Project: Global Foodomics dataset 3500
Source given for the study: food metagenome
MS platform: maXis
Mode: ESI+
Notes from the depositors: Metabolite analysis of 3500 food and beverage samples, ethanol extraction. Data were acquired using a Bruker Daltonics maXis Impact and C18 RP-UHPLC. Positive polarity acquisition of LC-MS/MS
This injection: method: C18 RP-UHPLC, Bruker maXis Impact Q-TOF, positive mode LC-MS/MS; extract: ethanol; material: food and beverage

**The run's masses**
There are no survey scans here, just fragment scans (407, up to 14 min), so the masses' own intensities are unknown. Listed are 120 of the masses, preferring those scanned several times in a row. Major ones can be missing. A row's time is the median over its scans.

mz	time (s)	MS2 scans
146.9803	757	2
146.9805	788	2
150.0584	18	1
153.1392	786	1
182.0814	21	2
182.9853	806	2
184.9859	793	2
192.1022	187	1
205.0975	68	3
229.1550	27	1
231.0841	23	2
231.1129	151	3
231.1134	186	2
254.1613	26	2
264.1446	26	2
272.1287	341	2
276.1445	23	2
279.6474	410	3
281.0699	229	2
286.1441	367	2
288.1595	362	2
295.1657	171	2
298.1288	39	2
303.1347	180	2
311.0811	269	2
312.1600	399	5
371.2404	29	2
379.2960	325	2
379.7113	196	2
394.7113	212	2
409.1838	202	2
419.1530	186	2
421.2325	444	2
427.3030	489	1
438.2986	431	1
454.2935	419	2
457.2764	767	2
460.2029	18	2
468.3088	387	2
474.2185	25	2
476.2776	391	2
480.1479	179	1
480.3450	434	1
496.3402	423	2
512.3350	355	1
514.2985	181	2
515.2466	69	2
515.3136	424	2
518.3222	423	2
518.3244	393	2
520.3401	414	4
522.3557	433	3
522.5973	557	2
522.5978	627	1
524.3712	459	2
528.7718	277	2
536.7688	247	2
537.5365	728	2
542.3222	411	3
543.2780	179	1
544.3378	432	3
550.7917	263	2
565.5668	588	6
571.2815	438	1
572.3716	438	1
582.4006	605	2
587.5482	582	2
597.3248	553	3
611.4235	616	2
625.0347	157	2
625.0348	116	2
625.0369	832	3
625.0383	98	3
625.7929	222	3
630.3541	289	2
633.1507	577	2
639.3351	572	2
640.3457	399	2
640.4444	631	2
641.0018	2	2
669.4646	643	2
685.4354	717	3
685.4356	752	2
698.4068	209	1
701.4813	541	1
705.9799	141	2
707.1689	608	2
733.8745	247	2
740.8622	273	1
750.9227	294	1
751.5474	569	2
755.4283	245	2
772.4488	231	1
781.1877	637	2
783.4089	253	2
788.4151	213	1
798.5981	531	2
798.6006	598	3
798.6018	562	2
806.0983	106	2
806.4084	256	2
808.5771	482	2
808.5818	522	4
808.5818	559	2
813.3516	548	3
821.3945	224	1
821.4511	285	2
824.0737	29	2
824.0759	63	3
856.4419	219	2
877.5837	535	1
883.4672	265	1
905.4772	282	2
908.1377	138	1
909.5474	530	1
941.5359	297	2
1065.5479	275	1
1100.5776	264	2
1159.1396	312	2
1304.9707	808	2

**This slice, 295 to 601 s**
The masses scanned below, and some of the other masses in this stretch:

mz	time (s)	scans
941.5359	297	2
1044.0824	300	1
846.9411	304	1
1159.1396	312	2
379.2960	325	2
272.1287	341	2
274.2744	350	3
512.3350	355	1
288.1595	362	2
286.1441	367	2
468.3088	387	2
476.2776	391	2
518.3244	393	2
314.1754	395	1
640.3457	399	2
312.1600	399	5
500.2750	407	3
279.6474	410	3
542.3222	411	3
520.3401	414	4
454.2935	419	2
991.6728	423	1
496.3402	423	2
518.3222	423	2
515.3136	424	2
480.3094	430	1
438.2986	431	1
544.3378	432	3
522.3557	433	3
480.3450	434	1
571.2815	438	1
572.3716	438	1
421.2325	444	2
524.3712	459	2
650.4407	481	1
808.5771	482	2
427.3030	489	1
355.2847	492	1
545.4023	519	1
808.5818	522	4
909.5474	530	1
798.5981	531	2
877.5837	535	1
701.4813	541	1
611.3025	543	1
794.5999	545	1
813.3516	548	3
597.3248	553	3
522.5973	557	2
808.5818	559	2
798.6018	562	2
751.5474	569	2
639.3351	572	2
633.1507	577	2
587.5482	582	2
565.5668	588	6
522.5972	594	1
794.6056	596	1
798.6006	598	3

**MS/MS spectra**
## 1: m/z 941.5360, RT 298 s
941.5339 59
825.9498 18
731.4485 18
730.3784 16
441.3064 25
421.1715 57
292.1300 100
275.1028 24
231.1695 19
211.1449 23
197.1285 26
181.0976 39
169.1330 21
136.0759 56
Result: Low-mass fragments fit 136.0759 C8H10NO+. Formula: undetermined. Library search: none.

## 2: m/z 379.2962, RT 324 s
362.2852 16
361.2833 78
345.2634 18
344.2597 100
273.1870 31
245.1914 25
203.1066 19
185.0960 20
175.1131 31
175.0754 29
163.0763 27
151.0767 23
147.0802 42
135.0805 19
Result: Precursor loses H2O + NH3 to 344.2597. Best ion formula, uncertain: C22H39N2O3+.

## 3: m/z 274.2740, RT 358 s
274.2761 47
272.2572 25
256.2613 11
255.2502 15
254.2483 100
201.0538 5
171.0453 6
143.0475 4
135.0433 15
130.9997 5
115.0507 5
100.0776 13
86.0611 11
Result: Composition C16H36NO2+; not identified further. A better scan would help confirm this.

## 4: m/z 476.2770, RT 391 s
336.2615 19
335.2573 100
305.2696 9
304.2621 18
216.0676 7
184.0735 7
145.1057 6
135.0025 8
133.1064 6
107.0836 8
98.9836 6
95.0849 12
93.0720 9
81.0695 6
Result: Precursor loses C2H8NO4P to 335.2573. Composition C23H43NO7P+; not identified further. A better scan would help confirm this.

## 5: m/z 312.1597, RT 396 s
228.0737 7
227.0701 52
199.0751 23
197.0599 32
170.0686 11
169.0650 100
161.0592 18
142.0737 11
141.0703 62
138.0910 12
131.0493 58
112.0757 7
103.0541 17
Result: Likely Piperettine, O=C(C=CC=CC=Cc1ccc2c(c1)OCO2)N1CCCCC1 (C19H21NO3, [M+H]+). Class: Benzodioxoles.
Ranked candidates for C19H21NO3 [M+H]+: Piperettine, O=C(C=CC=CC=Cc1ccc2c(c1)OCO2)N1CCCCC1 0.71; something else 0.29

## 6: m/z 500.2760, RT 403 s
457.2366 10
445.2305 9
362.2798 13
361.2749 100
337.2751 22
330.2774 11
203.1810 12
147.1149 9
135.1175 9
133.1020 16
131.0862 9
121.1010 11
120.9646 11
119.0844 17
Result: A weak lead: LPE 18:2, C23H44NO7P, [M+Na]+.

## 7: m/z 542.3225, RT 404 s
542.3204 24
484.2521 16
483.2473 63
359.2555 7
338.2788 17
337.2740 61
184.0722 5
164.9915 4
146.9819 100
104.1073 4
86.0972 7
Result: Assigned ions: 483.2473 C23H41NaO7P+, 146.9819 C2H5NaO4P+. Ion C26H50NNaO7P+, likely [M+Na]+ of C26H50NO7P; structure open. Class: Glycerophospholipids.

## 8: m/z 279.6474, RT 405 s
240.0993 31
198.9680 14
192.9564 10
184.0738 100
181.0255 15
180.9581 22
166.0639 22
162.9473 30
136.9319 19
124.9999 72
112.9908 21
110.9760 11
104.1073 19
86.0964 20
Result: Reads as inorganic or metal-containing ion. A better scan would help confirm this.

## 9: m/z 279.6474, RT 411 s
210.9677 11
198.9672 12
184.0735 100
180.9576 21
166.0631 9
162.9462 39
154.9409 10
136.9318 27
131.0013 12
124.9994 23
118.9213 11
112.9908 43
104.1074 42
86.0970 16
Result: Reads as inorganic or metal-containing ion. A better scan would help confirm this.

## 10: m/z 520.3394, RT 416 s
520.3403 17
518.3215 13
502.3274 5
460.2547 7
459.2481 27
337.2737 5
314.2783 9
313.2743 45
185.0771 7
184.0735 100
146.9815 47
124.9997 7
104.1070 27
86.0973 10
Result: Elutes with scan 7, and together they fit one molecule, C26H50NO7P, as [M+Na]+ there and [M+H]+ here. A weak lead: LPC 18:2, C26H50NO7P, [M+H]+.

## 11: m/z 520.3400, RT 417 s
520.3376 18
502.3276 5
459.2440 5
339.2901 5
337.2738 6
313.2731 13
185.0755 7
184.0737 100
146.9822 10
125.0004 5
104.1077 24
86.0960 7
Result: This mass peaks at the same time as that of scan 7, and the two masses fit one molecule, C26H50NO7P, as [M+Na]+ there and [M+H]+ here. A weak lead: LPC 18:2, C26H50NO7P, [M+H]+.

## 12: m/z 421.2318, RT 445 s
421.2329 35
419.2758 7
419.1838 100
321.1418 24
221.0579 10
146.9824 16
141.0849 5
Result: Best ion formula, uncertain: C18H39NaO7P+. A better scan would help confirm this. Some main peaks are unassigned, so the spectrum may be mixed.

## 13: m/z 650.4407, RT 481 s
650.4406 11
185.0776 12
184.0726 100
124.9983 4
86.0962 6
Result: Composition C33H65NO9P+; not identified further. Class: Glycerophospholipids.

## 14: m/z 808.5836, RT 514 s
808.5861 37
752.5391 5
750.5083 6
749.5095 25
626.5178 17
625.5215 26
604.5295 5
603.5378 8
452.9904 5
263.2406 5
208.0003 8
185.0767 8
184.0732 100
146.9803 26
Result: Precursor loses C3H9N to 749.5095. Best ion formula, uncertain: C44H84NNaO8P+. Class: Glycerophospholipids. Another ion of the same compound would help confirm this.

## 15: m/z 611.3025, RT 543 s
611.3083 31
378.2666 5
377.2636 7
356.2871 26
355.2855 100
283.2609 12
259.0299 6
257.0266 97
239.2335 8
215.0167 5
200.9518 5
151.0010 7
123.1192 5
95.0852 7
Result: Assigned product ions: 355.2855 C21H39O4+, 257.0266 C8H10NaO8+. Ion C29H48NaO12+, likely [M+Na]+ of C29H48O12; structure open. Class: Carboxylic acids and derivatives.
Ranked candidates for C29H48O12 [M+Na]+: CCCCCCCCCCCCCCCC(=O)OCC(COC(=O)C(OC(C)=O)C(OC(C)=O)C(=O)O)OC(C)=O (in silico) 0.16; CCCCCCCCCCCCCCCC(=O)OC(COC(C)=O)COC(=O)C(OC(C)=O)C(OC(C)=O)C(=O)O (in silico) 0.05; something else 0.79

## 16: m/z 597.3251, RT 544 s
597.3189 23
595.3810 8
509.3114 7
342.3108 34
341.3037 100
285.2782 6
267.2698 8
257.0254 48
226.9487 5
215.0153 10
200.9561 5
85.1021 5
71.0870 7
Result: Composition C29H50NaO11+; not identified further. A better scan would help confirm this.

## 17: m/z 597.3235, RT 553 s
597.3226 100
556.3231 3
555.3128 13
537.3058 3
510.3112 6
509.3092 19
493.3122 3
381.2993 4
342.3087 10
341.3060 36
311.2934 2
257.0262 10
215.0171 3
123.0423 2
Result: Ion C29H50NaO11+, likely [M+Na]+ of C29H50O11; structure open. Class: Carboxylic acids and derivatives.
Ranked candidates for C29H50O11 [M+Na]+: CCCCCCCCCCCCCCCCCC(=O)OCC(O)COC(=O)C(OC(C)=O)C(OC(C)=O)C(=O)O 0.27; CCCCCCCCCCCCCCCCCC(=O)OCC(O)COC(=O)C(OC(C)=O)C(OCC=O)C(=O)O 0.10; CCCCCCCCCCCCCCCCCC(=O)OCC(CO)OC(=O)C(OC(C)=O)C(OC(C)=O)C(=O)O 0.06; something else 0.57

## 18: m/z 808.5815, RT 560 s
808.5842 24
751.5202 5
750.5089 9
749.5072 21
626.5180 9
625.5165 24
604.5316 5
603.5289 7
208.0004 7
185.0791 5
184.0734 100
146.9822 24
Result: Precursor loses C3H9N to 749.5072. Best ion formula, uncertain: C44H84NNaO8P+. Another ion of the same compound would help confirm this.

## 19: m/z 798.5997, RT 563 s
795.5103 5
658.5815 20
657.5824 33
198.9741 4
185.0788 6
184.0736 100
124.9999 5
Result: Composition C45H85NO8P+; not identified further. Class: Glycerophospholipids.

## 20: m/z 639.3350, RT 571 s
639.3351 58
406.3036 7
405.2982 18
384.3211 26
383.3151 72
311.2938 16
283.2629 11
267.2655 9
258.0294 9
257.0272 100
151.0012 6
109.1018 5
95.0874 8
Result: Tentatively CCCCCCCCCCCCCCCCCC(=O)OCC(COC(=O)C(OC(C)=O)C(OC(C)=O)C(=O)O)OC(C)=O or a related isomer (C31H52O12, [M+Na]+). Class: Carboxylic acids and derivatives.

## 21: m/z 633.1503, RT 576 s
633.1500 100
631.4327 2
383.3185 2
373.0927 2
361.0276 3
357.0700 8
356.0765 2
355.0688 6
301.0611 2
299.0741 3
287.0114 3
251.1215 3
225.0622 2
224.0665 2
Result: Reads as siloxane background ion. A better scan would help confirm this.

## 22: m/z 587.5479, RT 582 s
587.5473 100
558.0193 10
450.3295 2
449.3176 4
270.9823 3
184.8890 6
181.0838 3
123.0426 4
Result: Composition C36H72N2NaO2+; not identified further. Another ion of the same compound would help confirm this.

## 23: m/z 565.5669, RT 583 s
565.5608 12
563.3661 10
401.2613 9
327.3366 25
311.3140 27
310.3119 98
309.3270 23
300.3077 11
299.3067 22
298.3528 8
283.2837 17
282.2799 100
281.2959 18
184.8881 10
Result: Tentatively N-[2-(hexadecanoylamino)ethyl]octadecanamide, CCCCCCCCCCCCCCCCCC(=O)NCCNC(=O)CCCCCCCCCCCCCCC or a related isomer (C36H72N2O2, [M+H]+). Class: Fatty Acyls.
Ranked candidates for C36H72N2O2 [M+H]+: N-[2-(hexadecanoylamino)ethyl]octadecanamide, CCCCCCCCCCCCCCCCCC(=O)NCCNC(=O)CCCCCCCCCCCCCCC 0.42; something else 0.58

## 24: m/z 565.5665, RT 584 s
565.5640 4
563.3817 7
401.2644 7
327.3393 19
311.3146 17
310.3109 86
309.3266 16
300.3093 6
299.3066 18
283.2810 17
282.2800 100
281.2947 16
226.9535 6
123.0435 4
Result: Tentatively N-[2-(hexadecanoylamino)ethyl]octadecanamide, CCCCCCCCCCCCCCCCCC(=O)NCCNC(=O)CCCCCCCCCCCCCCC or a related isomer (C36H72N2O2, [M+H]+). Class: Fatty Acyls.
Ranked candidates for C36H72N2O2 [M+H]+: N-[2-(hexadecanoylamino)ethyl]octadecanamide, CCCCCCCCCCCCCCCCCC(=O)NCCNC(=O)CCCCCCCCCCCCCCC 0.43; something else 0.57

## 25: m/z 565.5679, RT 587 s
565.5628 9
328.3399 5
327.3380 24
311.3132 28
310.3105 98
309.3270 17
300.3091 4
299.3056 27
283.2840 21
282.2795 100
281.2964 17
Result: Tentatively N-[2-(hexadecanoylamino)ethyl]octadecanamide, CCCCCCCCCCCCCCCCCC(=O)NCCNC(=O)CCCCCCCCCCCCCCC or a related isomer (C36H72N2O2, [M+H]+). Class: Fatty Acyls.
Ranked candidates for C36H72N2O2 [M+H]+: N-[2-(hexadecanoylamino)ethyl]octadecanamide, CCCCCCCCCCCCCCCCCC(=O)NCCNC(=O)CCCCCCCCCCCCCCC 0.43; something else 0.57

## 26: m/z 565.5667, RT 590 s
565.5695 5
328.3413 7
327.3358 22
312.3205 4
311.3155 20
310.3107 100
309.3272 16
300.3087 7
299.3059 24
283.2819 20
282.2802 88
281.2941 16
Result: Best ion formula, uncertain: C36H73N2O2+. The call may need more than this one scan.
Ranked candidates for C36H72N2O2 [M+H]+: N-[2-(hexadecanoylamino)ethyl]octadecanamide, CCCCCCCCCCCCCCCCCC(=O)NCCNC(=O)CCCCCCCCCCCCCCC 0.11; CCCCCCCCCCCCCCCC(=O)NCCN(CC)C(=O)CCCCCCCCCCCCCCC (in silico) 0.05; something else 0.84

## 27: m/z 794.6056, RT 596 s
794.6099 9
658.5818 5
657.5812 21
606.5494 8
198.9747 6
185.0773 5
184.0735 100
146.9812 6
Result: Lipid PC O-38:5 (C46H84NO7P, [M+H]+); chains and positions are not fixed.

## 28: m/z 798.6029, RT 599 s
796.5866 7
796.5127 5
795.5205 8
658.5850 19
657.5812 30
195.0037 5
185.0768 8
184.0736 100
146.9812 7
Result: Composition C45H85NO8P+; not identified further. Class: Glycerophospholipids.

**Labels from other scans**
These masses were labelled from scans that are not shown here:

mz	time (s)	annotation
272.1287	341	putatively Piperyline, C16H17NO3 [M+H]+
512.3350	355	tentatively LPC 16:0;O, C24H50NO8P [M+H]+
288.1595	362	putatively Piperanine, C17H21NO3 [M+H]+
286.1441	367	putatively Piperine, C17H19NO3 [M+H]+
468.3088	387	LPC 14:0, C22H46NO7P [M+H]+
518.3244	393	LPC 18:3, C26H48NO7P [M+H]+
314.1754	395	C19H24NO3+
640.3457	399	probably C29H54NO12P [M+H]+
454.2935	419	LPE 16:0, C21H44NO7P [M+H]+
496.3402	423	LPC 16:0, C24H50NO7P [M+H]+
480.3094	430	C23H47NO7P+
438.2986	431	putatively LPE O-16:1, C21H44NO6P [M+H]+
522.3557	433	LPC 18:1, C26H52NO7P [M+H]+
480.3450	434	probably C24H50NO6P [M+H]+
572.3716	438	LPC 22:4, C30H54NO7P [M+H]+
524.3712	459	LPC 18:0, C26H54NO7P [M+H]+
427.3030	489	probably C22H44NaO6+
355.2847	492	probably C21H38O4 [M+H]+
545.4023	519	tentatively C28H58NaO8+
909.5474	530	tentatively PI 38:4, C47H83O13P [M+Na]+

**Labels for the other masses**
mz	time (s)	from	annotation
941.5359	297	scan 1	not assigned
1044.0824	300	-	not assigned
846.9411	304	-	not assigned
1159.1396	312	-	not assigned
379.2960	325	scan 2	tentatively C22H39N2O3+
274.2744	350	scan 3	probably C16H36NO2+
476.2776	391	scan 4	probably C23H43NO7P+
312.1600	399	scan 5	likely Piperettine, C19H21NO3 [M+H]+
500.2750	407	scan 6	tentatively LPE 18:2, C23H44NO7P [M+Na]+
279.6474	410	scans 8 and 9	probably an inorganic or metal-containing ion
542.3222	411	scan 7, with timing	probably [M+Na]+ of the molecule that gives 520.3401 (tentatively LPC 18:2)
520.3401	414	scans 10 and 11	tentatively LPC 18:2, C26H50NO7P [M+H]+
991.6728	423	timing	probably [2M+H]+ of the molecule that gives 496.3402 (LPC 16:0)
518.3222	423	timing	probably [M+Na]+ of the molecule that gives 496.3402 (LPC 16:0)
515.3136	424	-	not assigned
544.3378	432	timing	probably [M+Na]+ of the molecule that gives 522.3557 (LPC 18:1)
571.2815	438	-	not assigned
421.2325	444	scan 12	tentatively C18H39NaO7P+ (the spectrum may be mixed)
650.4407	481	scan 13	C33H65NO9P+
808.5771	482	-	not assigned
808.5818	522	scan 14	tentatively C44H84NNaO8P+
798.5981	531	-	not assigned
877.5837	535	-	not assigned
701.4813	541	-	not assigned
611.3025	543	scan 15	probably C29H48O12 [M+Na]+
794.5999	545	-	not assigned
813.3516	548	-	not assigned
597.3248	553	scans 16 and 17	probably C29H50O11 [M+Na]+
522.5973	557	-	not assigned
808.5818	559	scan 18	tentatively C44H84NNaO8P+
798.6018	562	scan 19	C45H85NO8P+
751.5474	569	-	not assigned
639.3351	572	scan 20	tentatively CCCCCCCCCCCCCCCCCC(=O)OCC(COC(=O)C(OC(C)=O)C(OC(C)=O)C(=O)O)OC(C)=O or an isomer, C31H52O12 [M+Na]+
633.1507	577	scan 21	probably a siloxane background ion
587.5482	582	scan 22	probably C36H72N2NaO2+
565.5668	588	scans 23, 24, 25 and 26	tentatively N-[2-(hexadecanoylamino)ethyl]octadecanamide or an isomer, C36H72N2O2 [M+H]+, usually a lab contaminant
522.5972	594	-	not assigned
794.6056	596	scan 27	PC O-38:5, C46H84NO7P [M+H]+
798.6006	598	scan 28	C45H85NO8P+

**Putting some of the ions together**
- At 414 s, 2 masses probably come from one molecule, tentatively LPC 18:2 (C26H50NO7P): 520.3401 [M+H]+ and 542.3222 [M+Na]+.
- At 423 s, 3 masses probably come from one molecule, LPC 16:0 (C24H50NO7P): 496.3402 [M+H]+, 518.3222 [M+Na]+ and 991.6728 [2M+H]+.
- At 433 s, 2 masses probably come from one molecule, LPC 18:1 (C26H52NO7P): 522.3557 [M+H]+ and 544.3378 [M+Na]+.